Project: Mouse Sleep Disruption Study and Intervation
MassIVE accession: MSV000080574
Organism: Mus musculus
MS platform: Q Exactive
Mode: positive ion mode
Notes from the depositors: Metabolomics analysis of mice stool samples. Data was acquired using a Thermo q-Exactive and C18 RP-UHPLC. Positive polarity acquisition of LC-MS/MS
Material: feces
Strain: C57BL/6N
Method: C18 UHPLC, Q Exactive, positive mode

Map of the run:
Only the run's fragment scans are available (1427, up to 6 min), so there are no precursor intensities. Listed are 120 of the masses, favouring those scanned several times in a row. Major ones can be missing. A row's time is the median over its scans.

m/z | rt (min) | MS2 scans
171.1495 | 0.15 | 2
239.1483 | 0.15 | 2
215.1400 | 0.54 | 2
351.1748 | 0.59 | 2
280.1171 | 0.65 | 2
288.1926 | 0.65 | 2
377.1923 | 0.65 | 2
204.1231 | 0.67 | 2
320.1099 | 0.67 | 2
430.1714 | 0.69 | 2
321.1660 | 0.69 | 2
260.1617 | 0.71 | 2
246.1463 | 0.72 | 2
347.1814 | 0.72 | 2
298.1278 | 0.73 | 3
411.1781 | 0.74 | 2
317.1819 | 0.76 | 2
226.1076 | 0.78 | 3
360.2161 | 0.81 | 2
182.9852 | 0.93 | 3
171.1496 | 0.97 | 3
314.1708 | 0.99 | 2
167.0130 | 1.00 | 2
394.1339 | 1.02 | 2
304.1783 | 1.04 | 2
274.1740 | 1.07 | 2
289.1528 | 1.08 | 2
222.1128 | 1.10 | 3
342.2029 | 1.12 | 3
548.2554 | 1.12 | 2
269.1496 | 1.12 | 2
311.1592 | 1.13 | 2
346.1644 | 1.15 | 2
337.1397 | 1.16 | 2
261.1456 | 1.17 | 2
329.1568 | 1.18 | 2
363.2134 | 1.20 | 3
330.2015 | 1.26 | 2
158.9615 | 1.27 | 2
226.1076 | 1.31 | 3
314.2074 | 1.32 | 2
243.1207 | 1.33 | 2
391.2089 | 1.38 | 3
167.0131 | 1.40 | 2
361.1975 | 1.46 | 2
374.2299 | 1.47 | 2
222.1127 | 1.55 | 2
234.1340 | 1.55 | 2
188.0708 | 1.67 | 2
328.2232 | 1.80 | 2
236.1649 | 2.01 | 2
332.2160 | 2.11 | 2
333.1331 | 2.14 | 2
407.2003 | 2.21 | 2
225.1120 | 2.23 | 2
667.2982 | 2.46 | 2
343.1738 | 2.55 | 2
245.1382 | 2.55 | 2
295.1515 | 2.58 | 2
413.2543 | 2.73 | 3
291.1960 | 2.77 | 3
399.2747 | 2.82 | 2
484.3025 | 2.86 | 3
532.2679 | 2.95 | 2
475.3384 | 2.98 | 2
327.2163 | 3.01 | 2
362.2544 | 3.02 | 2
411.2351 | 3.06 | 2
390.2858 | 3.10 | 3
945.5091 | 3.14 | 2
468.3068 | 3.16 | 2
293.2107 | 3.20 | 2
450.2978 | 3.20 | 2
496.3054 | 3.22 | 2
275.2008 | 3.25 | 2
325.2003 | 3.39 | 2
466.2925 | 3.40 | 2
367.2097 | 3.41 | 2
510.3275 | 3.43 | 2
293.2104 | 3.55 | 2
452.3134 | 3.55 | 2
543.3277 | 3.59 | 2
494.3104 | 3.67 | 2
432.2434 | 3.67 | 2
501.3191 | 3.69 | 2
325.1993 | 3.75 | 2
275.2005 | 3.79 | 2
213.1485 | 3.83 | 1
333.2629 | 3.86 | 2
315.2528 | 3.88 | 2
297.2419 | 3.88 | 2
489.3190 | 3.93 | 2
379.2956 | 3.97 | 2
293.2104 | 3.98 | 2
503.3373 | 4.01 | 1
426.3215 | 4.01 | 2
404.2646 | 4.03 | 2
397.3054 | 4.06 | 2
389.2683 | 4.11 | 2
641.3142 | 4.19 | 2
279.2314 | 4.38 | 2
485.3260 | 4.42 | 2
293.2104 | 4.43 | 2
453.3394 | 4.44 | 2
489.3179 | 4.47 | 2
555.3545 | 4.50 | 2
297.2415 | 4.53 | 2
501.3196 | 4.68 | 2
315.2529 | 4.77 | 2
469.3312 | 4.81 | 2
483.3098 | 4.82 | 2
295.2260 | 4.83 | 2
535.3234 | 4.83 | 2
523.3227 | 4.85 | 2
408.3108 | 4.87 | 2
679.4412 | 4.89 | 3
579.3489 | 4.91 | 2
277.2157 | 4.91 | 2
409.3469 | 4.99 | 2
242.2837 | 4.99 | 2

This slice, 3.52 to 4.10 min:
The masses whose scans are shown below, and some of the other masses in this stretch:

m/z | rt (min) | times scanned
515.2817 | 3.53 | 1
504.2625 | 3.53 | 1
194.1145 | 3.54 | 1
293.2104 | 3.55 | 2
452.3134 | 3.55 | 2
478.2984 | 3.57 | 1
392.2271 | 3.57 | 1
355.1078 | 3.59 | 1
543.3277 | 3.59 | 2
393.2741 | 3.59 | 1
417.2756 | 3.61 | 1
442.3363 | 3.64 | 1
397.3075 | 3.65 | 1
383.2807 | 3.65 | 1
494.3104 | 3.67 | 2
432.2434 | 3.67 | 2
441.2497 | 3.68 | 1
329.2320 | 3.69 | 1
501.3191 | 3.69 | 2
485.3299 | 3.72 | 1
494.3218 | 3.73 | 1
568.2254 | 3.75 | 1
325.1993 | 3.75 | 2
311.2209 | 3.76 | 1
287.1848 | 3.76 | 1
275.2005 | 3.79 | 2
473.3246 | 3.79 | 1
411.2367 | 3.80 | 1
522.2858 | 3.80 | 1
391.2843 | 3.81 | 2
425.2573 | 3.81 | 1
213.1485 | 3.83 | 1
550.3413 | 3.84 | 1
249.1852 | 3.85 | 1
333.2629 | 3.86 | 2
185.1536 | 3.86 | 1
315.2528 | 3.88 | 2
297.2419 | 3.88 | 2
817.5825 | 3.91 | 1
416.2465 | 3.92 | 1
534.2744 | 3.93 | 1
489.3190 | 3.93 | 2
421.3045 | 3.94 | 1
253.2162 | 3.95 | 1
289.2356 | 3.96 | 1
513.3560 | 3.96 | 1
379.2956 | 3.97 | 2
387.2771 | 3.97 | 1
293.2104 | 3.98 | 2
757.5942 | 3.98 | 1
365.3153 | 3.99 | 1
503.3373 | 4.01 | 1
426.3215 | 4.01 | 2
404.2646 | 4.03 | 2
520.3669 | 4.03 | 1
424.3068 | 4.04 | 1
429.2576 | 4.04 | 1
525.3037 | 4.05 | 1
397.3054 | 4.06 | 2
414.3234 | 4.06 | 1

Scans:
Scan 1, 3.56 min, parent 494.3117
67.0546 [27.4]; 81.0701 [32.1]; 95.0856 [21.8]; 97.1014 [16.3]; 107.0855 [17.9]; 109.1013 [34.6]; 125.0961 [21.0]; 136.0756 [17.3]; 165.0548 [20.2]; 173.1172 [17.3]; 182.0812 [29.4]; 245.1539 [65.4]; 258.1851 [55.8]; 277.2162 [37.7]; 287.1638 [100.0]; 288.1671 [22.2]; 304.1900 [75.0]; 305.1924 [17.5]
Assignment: C27H44NO7+; most likely C27H43NO7 as [M+H]+. No structure assigned.
Annotated peaks: m/z 304.1900 C18H26NO3+; m/z 287.1638 C18H23O3+; m/z 277.2162 C18H29O2+; m/z 258.1851 C17H24NO+; m/z 245.1539 C16H21O2+; m/z 182.0812 C9H12NO3+; m/z 173.1172 C9H17O3+; m/z 165.0548 C9H9O3+; m/z 136.0756 C8H10NO+; m/z 125.0961 C8H13O+; m/z 109.1013 C8H13+; m/z 107.0855 C8H11+; m/z 97.1014 C7H13+; m/z 95.0856 C7H11+; m/z 81.0701 C6H9+; m/z 67.0546 C5H7+

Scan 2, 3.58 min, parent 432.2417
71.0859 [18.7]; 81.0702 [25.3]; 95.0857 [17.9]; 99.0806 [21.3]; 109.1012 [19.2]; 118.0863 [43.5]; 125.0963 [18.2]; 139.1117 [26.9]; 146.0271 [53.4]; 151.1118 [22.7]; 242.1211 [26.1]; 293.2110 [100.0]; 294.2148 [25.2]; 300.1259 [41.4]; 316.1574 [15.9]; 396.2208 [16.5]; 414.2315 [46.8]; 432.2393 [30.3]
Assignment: Best ion formula, uncertain: C21H38NO6S+. A better scan would help confirm this.
Annotated peaks: m/z 432.2393 precursor; m/z 414.2315 C21H36NO5S+ loss of H2O; m/z 396.2208 C21H34NO4S+ loss of 2 H2O; m/z 316.1574 C15H26NO4S+; m/z 300.1259 C14H22NO4S+; m/z 293.2110 C18H29O3+; m/z 242.1211 C12H20NO2S+; m/z 151.1118 C10H15O+; m/z 146.0271 C5H8NO2S+; m/z 139.1117 C9H15O+; m/z 125.0963 C8H13O+; m/z 118.0863 C5H12NO2+; m/z 109.1012 C8H13+; m/z 99.0806 C6H11O+; m/z 95.0857 C7H11+; m/z 81.0702 C6H9+; m/z 71.0859 C5H11+

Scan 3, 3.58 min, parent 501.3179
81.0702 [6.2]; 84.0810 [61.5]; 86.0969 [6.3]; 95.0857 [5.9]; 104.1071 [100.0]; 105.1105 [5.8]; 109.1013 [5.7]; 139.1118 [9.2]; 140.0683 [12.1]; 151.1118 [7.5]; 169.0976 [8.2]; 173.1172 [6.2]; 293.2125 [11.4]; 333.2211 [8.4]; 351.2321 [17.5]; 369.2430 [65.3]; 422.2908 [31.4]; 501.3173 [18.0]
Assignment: Candidate ion formulas, none certain: C25H45N2O8+ 0.88. Top candidate: [M+H]+ of C25H44N2O8. Under C25H45N2O8+: assigned product ions: 422.2908 C24H40NO5+, 369.2430 C24H33O3+, 351.2321 C24H31O2+, 293.2125 C18H29O3+, 173.1172 C9H17O3+, 169.0976 C8H13N2O2+, 151.1118 C10H15O+, 139.1118 C9H15O+, 109.1013 C8H13+, 104.1071 C5H14NO+, 95.0857 C7H11+, 86.0969 C5H12N+, 84.0810 C5H10N+, 81.0702 C6H9+.

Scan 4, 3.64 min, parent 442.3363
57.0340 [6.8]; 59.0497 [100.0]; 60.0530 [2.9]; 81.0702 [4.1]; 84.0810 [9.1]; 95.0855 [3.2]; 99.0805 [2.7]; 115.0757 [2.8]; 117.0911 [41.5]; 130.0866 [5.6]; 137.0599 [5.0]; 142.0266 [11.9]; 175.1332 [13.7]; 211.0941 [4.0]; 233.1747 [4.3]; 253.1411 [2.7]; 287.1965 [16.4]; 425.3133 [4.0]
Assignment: [M+NH4]+ of C21H44O8, probably PPG (7), CC(O)COC(C)COC(C)COC(C)COC(C)COC(C)COC(C)CO.
Annotated peaks: m/z 425.3133 C21H45O8+ loss of NH3; m/z 233.1747 C12H25O4+; m/z 175.1332 C9H19O3+; m/z 142.0266 C6H6O4+•; m/z 137.0599 C8H9O2+; m/z 117.0911 C6H13O2+; m/z 81.0702 C6H9+; m/z 59.0497 C3H7O+; m/z 57.0340 C3H5O+
Structure candidates for C21H44O8 [M+NH4]+, most likely first: PPG (7), CC(O)COC(C)COC(C)COC(C)COC(C)COC(C)COC(C)CO: 0.81; CC(O)COCC(C)OCC(C)OCC(C)OCC(C)OCC(C)OCC(C)O: 0.03; something else: 0.16

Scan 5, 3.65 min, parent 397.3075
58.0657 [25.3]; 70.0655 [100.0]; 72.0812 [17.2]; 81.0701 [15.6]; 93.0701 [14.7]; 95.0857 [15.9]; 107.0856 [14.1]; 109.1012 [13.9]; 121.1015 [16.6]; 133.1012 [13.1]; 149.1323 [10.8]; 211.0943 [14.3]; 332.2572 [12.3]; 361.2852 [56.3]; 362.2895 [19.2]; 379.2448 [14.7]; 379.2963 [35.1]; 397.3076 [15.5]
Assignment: C22H41N2O4+; most likely C22H40N2O4 as [M+H]+. No structure assigned.
Annotated peaks: m/z 397.3076 precursor; m/z 379.2963 C22H39N2O3+ loss of H2O; m/z 361.2852 C22H37N2O2+ loss of 2 H2O; m/z 332.2572 C21H34NO2+; m/z 149.1323 C11H17+; m/z 109.1012 C8H13+; m/z 107.0856 C8H11+; m/z 95.0857 C7H11+; m/z 93.0701 C7H9+; m/z 81.0701 C6H9+; m/z 72.0812 C4H10N+; m/z 70.0655 C4H8N+; m/z 58.0657 C3H8N+

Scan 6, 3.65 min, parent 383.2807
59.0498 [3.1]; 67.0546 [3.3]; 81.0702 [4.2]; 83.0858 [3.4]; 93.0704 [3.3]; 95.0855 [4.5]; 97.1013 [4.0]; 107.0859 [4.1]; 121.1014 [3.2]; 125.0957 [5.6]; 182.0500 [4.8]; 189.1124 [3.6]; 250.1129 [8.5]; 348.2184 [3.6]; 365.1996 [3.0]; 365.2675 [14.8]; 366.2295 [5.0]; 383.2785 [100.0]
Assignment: By mass alone: 107.0859 C8H11+, 97.1013 C7H13+, 95.0855 C7H11+, 93.0704 C7H9+, 83.0858 C6H11+, 81.0702 C6H9+, 67.0546 C5H7+, 59.0498 C3H7O+.

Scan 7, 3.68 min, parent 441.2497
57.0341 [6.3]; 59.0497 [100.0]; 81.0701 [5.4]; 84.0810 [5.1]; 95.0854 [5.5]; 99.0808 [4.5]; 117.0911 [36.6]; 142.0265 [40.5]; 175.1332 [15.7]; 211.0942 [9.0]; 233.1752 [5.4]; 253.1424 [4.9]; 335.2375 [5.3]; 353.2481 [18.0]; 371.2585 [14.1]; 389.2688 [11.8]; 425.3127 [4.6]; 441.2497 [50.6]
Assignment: Candidate ion formulas, none certain: C24H33N4O4+ 0.25. By mass alone: 117.0911 C6H13O2+, 95.0854 C7H11+, 84.0810 C5H10N+, 81.0701 C6H9+, 59.0497 C3H7O+, 57.0341 C3H5O+.

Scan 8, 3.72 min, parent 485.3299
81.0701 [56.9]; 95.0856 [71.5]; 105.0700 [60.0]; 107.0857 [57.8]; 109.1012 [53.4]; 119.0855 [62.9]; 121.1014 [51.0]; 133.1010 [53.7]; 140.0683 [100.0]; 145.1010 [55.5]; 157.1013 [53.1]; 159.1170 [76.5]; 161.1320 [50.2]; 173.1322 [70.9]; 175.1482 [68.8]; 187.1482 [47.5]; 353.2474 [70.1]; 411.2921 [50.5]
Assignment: By mass alone: 173.1322 C13H17+, 161.1320 C12H17+, 159.1170 C12H15+, 157.1013 C12H13+, 145.1010 C11H13+, 119.0855 C9H11+, 109.1012 C8H13+, 107.0857 C8H11+, 105.0700 C8H9+, 95.0856 C7H11+, 81.0701 C6H9+.

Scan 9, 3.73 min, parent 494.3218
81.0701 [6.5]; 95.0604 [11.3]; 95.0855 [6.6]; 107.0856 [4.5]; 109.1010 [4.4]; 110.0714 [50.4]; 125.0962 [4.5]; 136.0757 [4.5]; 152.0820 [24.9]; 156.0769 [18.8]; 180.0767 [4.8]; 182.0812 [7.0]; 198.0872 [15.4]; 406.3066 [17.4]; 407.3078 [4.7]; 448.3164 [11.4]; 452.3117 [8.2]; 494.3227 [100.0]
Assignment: C26H44N3O6+; most likely C26H43N3O6 as [M+H]+. No structure assigned.
Annotated peaks: m/z 494.3227 precursor; m/z 452.3117 C24H42N3O5+ loss of C2H2O; m/z 448.3164 C25H42N3O4+ loss of CH2O2; m/z 406.3066 C23H40N3O3+ loss of C3H4O3; m/z 198.0872 C8H12N3O3+; m/z 182.0812 C9H12NO3+; m/z 180.0767 C8H10N3O2+; m/z 156.0769 C6H10N3O2+; m/z 152.0820 C7H10N3O+; m/z 136.0757 C8H10NO+; m/z 125.0962 C8H13O+; m/z 110.0714 C5H8N3+; m/z 109.1010 C8H13+; m/z 107.0856 C8H11+; m/z 95.0855 C7H11+; m/z 95.0604 C5H7N2+; m/z 81.0701 C6H9+
Structure candidates for C26H43N3O6 [M+H]+, most likely first: CC(=O)N(C(=O)CCCCCCCCCCCCCCCCC(=O)O)C(Cc1cnc[nH]1)C(=O)O (in silico): 0.17; something else: 0.83

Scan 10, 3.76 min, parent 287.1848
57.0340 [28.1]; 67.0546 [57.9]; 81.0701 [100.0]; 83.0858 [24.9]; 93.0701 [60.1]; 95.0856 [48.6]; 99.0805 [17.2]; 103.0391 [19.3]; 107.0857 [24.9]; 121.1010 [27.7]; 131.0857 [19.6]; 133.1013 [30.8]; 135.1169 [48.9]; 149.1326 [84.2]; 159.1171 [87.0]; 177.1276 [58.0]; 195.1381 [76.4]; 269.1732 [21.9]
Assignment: The ion is C15H27O5+.
Annotated peaks: m/z 195.1381 C12H19O2+ loss of C3H8O3; m/z 177.1276 C12H17O+; m/z 159.1171 C12H15+; m/z 149.1326 C11H17+; m/z 135.1169 C10H15+; m/z 131.0857 C10H11+; m/z 107.0857 C8H11+; m/z 103.0391 C4H7O3+; m/z 99.0805 C6H11O+; m/z 95.0856 C7H11+; m/z 93.0701 C7H9+; m/z 83.0858 C6H11+; m/z 81.0701 C6H9+; m/z 67.0546 C5H7+; m/z 57.0340 C3H5O+

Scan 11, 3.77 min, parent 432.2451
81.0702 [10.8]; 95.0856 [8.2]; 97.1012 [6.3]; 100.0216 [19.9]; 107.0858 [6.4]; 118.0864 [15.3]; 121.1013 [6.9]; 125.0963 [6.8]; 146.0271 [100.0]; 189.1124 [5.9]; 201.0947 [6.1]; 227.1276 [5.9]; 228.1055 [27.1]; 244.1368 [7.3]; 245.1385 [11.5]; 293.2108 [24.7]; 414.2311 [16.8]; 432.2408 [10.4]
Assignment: By mass alone: 125.0963 C8H13O+, 118.0864 C5H12NO2+, 107.0858 C8H11+, 97.1012 C7H13+, 95.0856 C7H11+, 81.0702 C6H9+.

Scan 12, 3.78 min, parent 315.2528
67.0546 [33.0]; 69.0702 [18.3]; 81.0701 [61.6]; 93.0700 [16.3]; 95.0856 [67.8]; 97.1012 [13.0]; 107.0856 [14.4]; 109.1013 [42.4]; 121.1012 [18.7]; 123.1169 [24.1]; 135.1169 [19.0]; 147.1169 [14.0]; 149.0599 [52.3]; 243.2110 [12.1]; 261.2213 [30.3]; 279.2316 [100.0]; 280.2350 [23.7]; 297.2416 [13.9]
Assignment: A weak lead: FA 18:1;O2, C18H34O4, [M+H]+.
Annotated peaks: m/z 297.2416 C18H33O3+ loss of H2O; m/z 279.2316 C18H31O2+ loss of 2 H2O; m/z 261.2213 C18H29O+ loss of 3 H2O; m/z 243.2110 C18H27+; m/z 147.1169 C11H15+; m/z 135.1169 C10H15+; m/z 123.1169 C9H15+; m/z 109.1013 C8H13+; m/z 107.0856 C8H11+; m/z 97.1012 C7H13+; m/z 95.0856 C7H11+; m/z 93.0700 C7H9+; m/z 81.0701 C6H9+; m/z 69.0702 C5H9+; m/z 67.0546 C5H7+

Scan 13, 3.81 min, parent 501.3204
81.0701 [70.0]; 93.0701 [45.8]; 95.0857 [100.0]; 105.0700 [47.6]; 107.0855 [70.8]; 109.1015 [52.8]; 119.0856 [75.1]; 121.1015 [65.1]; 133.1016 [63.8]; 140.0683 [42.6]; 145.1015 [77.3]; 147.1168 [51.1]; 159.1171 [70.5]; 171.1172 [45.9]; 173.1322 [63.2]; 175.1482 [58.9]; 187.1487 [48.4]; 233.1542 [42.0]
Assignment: By mass alone: 173.1322 C13H17+, 171.1172 C13H15+, 159.1171 C12H15+, 147.1168 C11H15+, 145.1015 C11H13+, 119.0856 C9H11+, 109.1015 C8H13+, 107.0855 C8H11+, 105.0700 C8H9+, 95.0857 C7H11+, 93.0701 C7H9+, 81.0701 C6H9+.

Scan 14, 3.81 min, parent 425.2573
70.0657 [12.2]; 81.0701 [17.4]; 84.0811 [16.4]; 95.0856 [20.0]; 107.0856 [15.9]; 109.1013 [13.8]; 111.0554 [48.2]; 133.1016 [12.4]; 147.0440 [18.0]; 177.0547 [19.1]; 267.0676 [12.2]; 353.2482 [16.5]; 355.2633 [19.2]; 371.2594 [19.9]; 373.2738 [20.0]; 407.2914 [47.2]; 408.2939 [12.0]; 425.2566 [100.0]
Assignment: By mass alone: 111.0554 C5H7N2O+, 109.1013 C8H13+, 107.0856 C8H11+, 95.0856 C7H11+, 84.0811 C5H10N+, 81.0701 C6H9+, 70.0657 C4H8N+. Commonly read as 84.0811 (lysine or pipecolate immonium), 70.0657 (proline immonium), though other structures fit.

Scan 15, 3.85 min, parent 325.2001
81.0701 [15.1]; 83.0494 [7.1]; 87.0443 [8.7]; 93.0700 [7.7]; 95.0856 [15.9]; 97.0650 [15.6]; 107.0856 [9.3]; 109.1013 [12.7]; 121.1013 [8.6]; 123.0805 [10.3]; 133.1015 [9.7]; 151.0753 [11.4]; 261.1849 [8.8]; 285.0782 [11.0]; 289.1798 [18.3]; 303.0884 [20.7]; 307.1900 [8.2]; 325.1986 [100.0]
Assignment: Precursor loses H2O to 307.1900, 2 H2O to 289.1798, CH2O2 + H2O to 261.1849. By mass alone: 109.1013 C8H13+, 107.0856 C8H11+, 97.0650 C6H9O+, 95.0856 C7H11+, 93.0700 C7H9+, 87.0443 C4H7O2+, 83.0494 C5H7O+, 81.0701 C6H9+.

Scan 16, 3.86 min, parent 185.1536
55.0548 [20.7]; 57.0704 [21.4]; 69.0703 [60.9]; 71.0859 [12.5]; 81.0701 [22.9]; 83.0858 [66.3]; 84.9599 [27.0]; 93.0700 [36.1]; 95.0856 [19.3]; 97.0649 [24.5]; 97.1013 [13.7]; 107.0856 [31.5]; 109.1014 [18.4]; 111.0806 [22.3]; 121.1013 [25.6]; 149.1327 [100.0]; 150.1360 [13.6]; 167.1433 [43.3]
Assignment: The ion is C11H21O2+.
Annotated peaks: m/z 167.1433 C11H19O+ loss of H2O; m/z 149.1327 C11H17+ loss of 2 H2O; m/z 111.0806 C7H11O+ loss of C4H10O; m/z 109.1014 C8H13+ loss of C3H8O2; m/z 107.0856 C8H11+; m/z 97.1013 C7H13+ loss of C4H8O2; m/z 97.0649 C6H9O+ loss of C5H12O; m/z 95.0856 C7H11+ loss of C4H10O2; m/z 93.0700 C7H9+; m/z 83.0858 C6H11+; m/z 81.0701 C6H9+; m/z 71.0859 C5H11+; m/z 69.0703 C5H9+; m/z 57.0704 C4H9+; m/z 55.0548 C4H7+

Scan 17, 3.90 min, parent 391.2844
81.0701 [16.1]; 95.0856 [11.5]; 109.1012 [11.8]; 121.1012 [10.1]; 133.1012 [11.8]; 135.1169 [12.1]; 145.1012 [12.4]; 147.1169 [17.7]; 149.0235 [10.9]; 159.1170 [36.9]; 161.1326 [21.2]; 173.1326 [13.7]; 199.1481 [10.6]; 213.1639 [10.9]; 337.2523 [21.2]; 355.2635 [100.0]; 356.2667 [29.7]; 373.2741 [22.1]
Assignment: [M+H-H2O]+ of C24H40O5; probably cholic acid, CC(CCC(=O)O)C1CCC2C3C(O)CC4CC(O)CCC4(C)C3CC(O)C12C or a near isomer. Class: Steroids and steroid derivatives.
Annotated peaks: m/z 373.2741 C24H37O3+ loss of H2O; m/z 355.2635 C24H35O2+ loss of 2 H2O; m/z 337.2523 C24H33O+ loss of 3 H2O; m/z 213.1639 C16H21+; m/z 199.1481 C15H19+; m/z 173.1326 C13H17+; m/z 161.1326 C12H17+; m/z 159.1170 C12H15+; m/z 149.0235 C8H5O3+; m/z 147.1169 C11H15+; m/z 145.1012 C11H13+; m/z 135.1169 C10H15+; m/z 109.1012 C8H13+; m/z 95.0856 C7H11+; m/z 81.0701 C6H9+
Structure candidates, most likely first: cholic acid, CC(CCC(=O)O)C1CCC2C3C(O)CC4CC(O)CCC4(C)C3CC(O)C12C as [M+H-H2O]+: 0.35; CC(CCC(=O)O)C1CCC2C3CCC4CC(O)CCC4(C)C34OC4CC12C as [M+H]+: 0.04; 3beta-Hydroxy-11-oxo-5beta-cholan-24-oic Acid, CC(CCC(=O)O)C1CCC2C3CCC4CC(O)CCC4(C)C3C(=O)CC12C as [M+H]+: 0.04; CC(CCC(=O)O)C1CCC2C3C(O)CC4CC(O)CCC4(C)C3C(O)CC12C as [M+H-H2O]+: 0.04; 3alpha,12alpha,15alpha-Trihydroxy-5beta-cholan-24-oic Acid, CC(CCC(=O)O)C1CC(O)C2C3CCC4CC(O)CCC4(C)C3CC(O)C12C as [M+H-H2O]+: 0.04; something else: 0.49

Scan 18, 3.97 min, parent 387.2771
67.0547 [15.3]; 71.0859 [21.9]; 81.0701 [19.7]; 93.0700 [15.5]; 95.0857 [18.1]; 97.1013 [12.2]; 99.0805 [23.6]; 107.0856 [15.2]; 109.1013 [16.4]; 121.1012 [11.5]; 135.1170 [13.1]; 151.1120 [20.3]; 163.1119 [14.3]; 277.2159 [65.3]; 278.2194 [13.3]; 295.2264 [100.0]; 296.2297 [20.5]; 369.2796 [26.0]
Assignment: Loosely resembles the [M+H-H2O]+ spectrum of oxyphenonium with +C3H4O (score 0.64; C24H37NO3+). By mass alone: 163.1119 C11H15O+, 151.1120 C10H15O+, 135.1170 C10H15+, 109.1013 C8H13+, 107.0856 C8H11+, 99.0805 C6H11O+, 97.1013 C7H13+, 95.0857 C7H11+, 93.0700 C7H9+, 81.0701 C6H9+, 71.0859 C5H11+, 67.0547 C5H7+.

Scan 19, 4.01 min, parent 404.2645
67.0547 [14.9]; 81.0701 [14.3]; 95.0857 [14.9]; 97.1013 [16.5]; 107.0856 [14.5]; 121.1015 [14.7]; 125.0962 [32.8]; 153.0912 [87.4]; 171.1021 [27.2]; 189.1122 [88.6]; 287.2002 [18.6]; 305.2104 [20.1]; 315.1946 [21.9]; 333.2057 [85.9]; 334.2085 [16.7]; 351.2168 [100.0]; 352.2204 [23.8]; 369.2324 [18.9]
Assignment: C20H38NO7+; most likely C20H34O7 as [M+NH4]+. No structure assigned.
Annotated peaks: m/z 351.2168 C20H31O5+ loss of 2 H2O + NH3; m/z 333.2057 C20H29O4+; m/z 315.1946 C20H27O3+; m/z 305.2104 C19H29O3+; m/z 287.2002 C19H27O2+; m/z 189.1122 C9H17O4+; m/z 171.1021 C9H15O3+; m/z 153.0912 C9H13O2+; m/z 125.0962 C8H13O+; m/z 107.0856 C8H11+; m/z 97.1013 C7H13+; m/z 95.0857 C7H11+; m/z 81.0701 C6H9+; m/z 67.0547 C5H7+

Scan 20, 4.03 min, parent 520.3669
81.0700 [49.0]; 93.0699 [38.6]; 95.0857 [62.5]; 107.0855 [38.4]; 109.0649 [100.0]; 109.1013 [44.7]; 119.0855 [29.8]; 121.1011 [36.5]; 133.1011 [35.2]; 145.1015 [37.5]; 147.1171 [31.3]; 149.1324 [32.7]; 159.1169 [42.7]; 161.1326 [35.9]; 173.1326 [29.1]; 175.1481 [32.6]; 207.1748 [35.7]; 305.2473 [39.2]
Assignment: Candidate ion formulas, none certain: C27H54NO6S+ 0.55. Under C27H54NO6S+: fragments: 207.1748 C14H23O+, 175.1481 C13H19+, 173.1326 C13H17+, 161.1326 C12H17+, 159.1169 C12H15+, 149.1324 C11H17+, 147.1171 C11H15+, 145.1015 C11H13+, 119.0855 C9H11+, 109.1013 C8H13+, 109.0649 C7H9O+, 107.0855 C8H11+, 95.0857 C7H11+, 93.0699 C7H9+, 81.0700 C6H9+.

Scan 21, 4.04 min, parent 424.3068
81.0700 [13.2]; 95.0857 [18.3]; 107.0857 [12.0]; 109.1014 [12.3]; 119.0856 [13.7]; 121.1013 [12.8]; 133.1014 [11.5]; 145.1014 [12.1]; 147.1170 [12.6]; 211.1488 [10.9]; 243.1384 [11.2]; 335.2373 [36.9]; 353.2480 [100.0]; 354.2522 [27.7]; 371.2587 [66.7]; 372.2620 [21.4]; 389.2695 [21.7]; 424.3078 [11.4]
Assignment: [M+NH4]+ of C24H38O5; probably 3-Dehydrocholic acid, CC(CCC(=O)O)C1CCC2C3C(O)CC4CC(=O)CCC4(C)C3CC(O)C12C or a near isomer.
Annotated peaks: m/z 424.3078 precursor; m/z 389.2695 C24H37O4+ loss of H2O + NH3; m/z 371.2587 C24H35O3+ loss of 2 H2O + NH3; m/z 353.2480 C24H33O2+; m/z 335.2373 C24H31O+; m/z 211.1488 C16H19+; m/z 147.1170 C11H15+; m/z 145.1014 C11H13+; m/z 119.0856 C9H11+; m/z 109.1014 C8H13+; m/z 107.0857 C8H11+; m/z 95.0857 C7H11+; m/z 81.0700 C6H9+
Structure candidates for C24H38O5 [M+NH4]+, most likely first: 3-Dehydrocholic acid, CC(CCC(=O)O)C1CCC2C3C(O)CC4CC(=O)CCC4(C)C3CC(O)C12C: 0.37; something else: 0.63

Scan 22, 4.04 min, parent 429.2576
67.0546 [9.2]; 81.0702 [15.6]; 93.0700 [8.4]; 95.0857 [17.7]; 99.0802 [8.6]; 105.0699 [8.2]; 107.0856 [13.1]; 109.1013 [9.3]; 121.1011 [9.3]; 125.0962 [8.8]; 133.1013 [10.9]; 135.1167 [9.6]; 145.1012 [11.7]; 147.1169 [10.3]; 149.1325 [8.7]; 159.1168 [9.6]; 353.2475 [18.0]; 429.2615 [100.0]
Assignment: Candidate ion formulas, none certain: C25H37N2O2S+ 0.46. By mass alone: 159.1168 C12H15+, 149.1325 C11H17+, 147.1169 C11H15+, 145.1012 C11H13+, 135.1167 C10H15+, 125.0962 C8H13O+, 109.1013 C8H13+, 107.0856 C8H11+, 105.0699 C8H9+, 95.0857 C7H11+, 93.0700 C7H9+, 81.0702 C6H9+, 67.0546 C5H7+.

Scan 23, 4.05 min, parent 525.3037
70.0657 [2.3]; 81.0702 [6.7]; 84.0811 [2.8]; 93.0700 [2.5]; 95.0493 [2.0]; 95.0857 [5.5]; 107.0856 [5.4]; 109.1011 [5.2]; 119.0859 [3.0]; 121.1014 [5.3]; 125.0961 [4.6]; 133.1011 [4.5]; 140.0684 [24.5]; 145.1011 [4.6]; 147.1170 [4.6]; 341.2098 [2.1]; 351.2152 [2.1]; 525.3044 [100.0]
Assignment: By mass alone: 147.1170 C11H15+, 145.1011 C11H13+, 119.0859 C9H11+, 109.1011 C8H13+, 107.0856 C8H11+, 95.0857 C7H11+, 95.0493 C6H7O+, 93.0700 C7H9+, 84.0811 C5H10N+, 81.0702 C6H9+, 70.0657 C4H8N+.

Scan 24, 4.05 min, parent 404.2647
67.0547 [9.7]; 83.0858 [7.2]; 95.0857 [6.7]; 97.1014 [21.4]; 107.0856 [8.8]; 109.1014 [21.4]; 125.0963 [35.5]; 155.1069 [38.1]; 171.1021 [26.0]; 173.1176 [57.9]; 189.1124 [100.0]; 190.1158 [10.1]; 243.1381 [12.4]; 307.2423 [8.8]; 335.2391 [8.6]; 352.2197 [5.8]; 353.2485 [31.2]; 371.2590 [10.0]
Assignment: C20H38NO7+; most likely C20H34O7 as [M+NH4]+. No structure assigned. A better scan would help confirm this.
Annotated peaks: m/z 189.1124 C9H17O4+; m/z 173.1176 C9H17O3+; m/z 171.1021 C9H15O3+; m/z 155.1069 C9H15O2+; m/z 125.0963 C8H13O+; m/z 109.1014 C8H13+; m/z 107.0856 C8H11+; m/z 97.1014 C7H13+; m/z 95.0857 C7H11+; m/z 83.0858 C6H11+; m/z 67.0547 C5H7+

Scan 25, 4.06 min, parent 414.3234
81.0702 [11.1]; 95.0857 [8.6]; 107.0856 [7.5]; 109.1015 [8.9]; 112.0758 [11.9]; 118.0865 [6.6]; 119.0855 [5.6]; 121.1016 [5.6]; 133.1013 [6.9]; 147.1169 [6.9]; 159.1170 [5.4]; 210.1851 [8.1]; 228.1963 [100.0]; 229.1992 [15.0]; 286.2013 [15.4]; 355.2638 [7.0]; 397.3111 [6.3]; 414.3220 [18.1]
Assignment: C23H44NO5+; most likely C23H43NO5 as [M+H]+. No structure assigned. A better scan would help confirm this.
Annotated peaks: m/z 414.3220 precursor; m/z 286.2013 C15H28NO4+; m/z 228.1963 C13H26NO2+; m/z 210.1851 C13H24NO+; m/z 159.1170 C12H15+; m/z 147.1169 C11H15+; m/z 119.0855 C9H11+; m/z 118.0865 C5H12NO2+; m/z 112.0758 C6H10NO+; m/z 109.1015 C8H13+; m/z 107.0856 C8H11+; m/z 95.0857 C7H11+; m/z 81.0702 C6H9+

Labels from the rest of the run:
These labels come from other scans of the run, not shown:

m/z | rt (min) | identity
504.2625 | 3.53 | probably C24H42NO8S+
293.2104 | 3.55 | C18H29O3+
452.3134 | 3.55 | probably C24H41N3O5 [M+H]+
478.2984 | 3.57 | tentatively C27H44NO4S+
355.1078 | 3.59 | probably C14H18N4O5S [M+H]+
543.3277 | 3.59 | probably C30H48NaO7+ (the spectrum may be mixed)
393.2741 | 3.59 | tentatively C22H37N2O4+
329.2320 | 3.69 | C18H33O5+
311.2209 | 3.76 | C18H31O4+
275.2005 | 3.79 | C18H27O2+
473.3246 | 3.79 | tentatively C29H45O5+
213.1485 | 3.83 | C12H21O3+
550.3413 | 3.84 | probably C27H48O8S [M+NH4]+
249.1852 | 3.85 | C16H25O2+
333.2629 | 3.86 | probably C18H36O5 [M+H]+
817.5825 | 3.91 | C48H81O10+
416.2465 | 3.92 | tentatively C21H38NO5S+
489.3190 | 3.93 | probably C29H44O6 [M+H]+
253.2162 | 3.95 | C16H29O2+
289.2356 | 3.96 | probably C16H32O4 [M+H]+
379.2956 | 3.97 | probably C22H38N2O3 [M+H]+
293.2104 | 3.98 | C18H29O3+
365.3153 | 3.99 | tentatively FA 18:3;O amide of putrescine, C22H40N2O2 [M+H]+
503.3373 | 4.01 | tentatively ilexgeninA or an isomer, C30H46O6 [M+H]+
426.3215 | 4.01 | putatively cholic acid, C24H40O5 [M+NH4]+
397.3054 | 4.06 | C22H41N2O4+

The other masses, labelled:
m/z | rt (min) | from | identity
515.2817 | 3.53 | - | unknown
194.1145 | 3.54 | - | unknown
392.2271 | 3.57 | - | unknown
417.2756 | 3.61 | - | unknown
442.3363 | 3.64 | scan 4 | likely PPG (7), C21H44O8 [M+NH4]+, usually a lab contaminant
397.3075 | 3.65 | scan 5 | probably C22H40N2O4 [M+H]+
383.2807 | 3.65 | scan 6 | unknown
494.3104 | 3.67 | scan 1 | probably C27H43NO7 [M+H]+
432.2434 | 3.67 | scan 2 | tentatively C21H38NO6S+
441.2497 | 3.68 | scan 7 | unknown
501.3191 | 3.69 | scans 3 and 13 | unknown
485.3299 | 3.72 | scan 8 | unknown
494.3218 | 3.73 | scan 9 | probably C26H43N3O6 [M+H]+
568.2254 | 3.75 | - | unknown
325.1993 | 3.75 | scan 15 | unknown
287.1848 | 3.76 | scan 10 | C15H27O5+
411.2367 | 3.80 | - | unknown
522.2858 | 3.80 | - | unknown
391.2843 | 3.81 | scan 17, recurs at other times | likely cholic acid or an isomer, C24H40O5 [M+H-H2O]+ (perhaps background, or a peak's tail)
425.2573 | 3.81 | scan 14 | unknown
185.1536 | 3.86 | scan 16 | C11H21O2+
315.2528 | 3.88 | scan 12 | tentatively FA 18:1;O2, C18H34O4 [M+H]+
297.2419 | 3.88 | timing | probably [M+H-H2O]+ of the molecule that gives 315.2528 (tentatively FA 18:1;O2)
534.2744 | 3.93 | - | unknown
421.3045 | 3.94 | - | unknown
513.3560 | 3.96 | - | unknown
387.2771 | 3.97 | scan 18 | unknown
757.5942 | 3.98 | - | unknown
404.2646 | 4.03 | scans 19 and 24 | probably C20H34O7 [M+NH4]+
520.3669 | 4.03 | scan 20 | unknown
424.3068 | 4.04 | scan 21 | likely 3-Dehydrocholic acid or an isomer, C24H38O5 [M+NH4]+
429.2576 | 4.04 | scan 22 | unknown
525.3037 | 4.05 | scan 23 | unknown
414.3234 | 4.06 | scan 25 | probably C23H43NO5 [M+H]+

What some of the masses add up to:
- At 3.88 min, 2 masses probably come from one molecule, tentatively FA 18:1;O2 (C18H34O4): 315.2528 [M+H]+ and 297.2419 [M+H-H2O]+.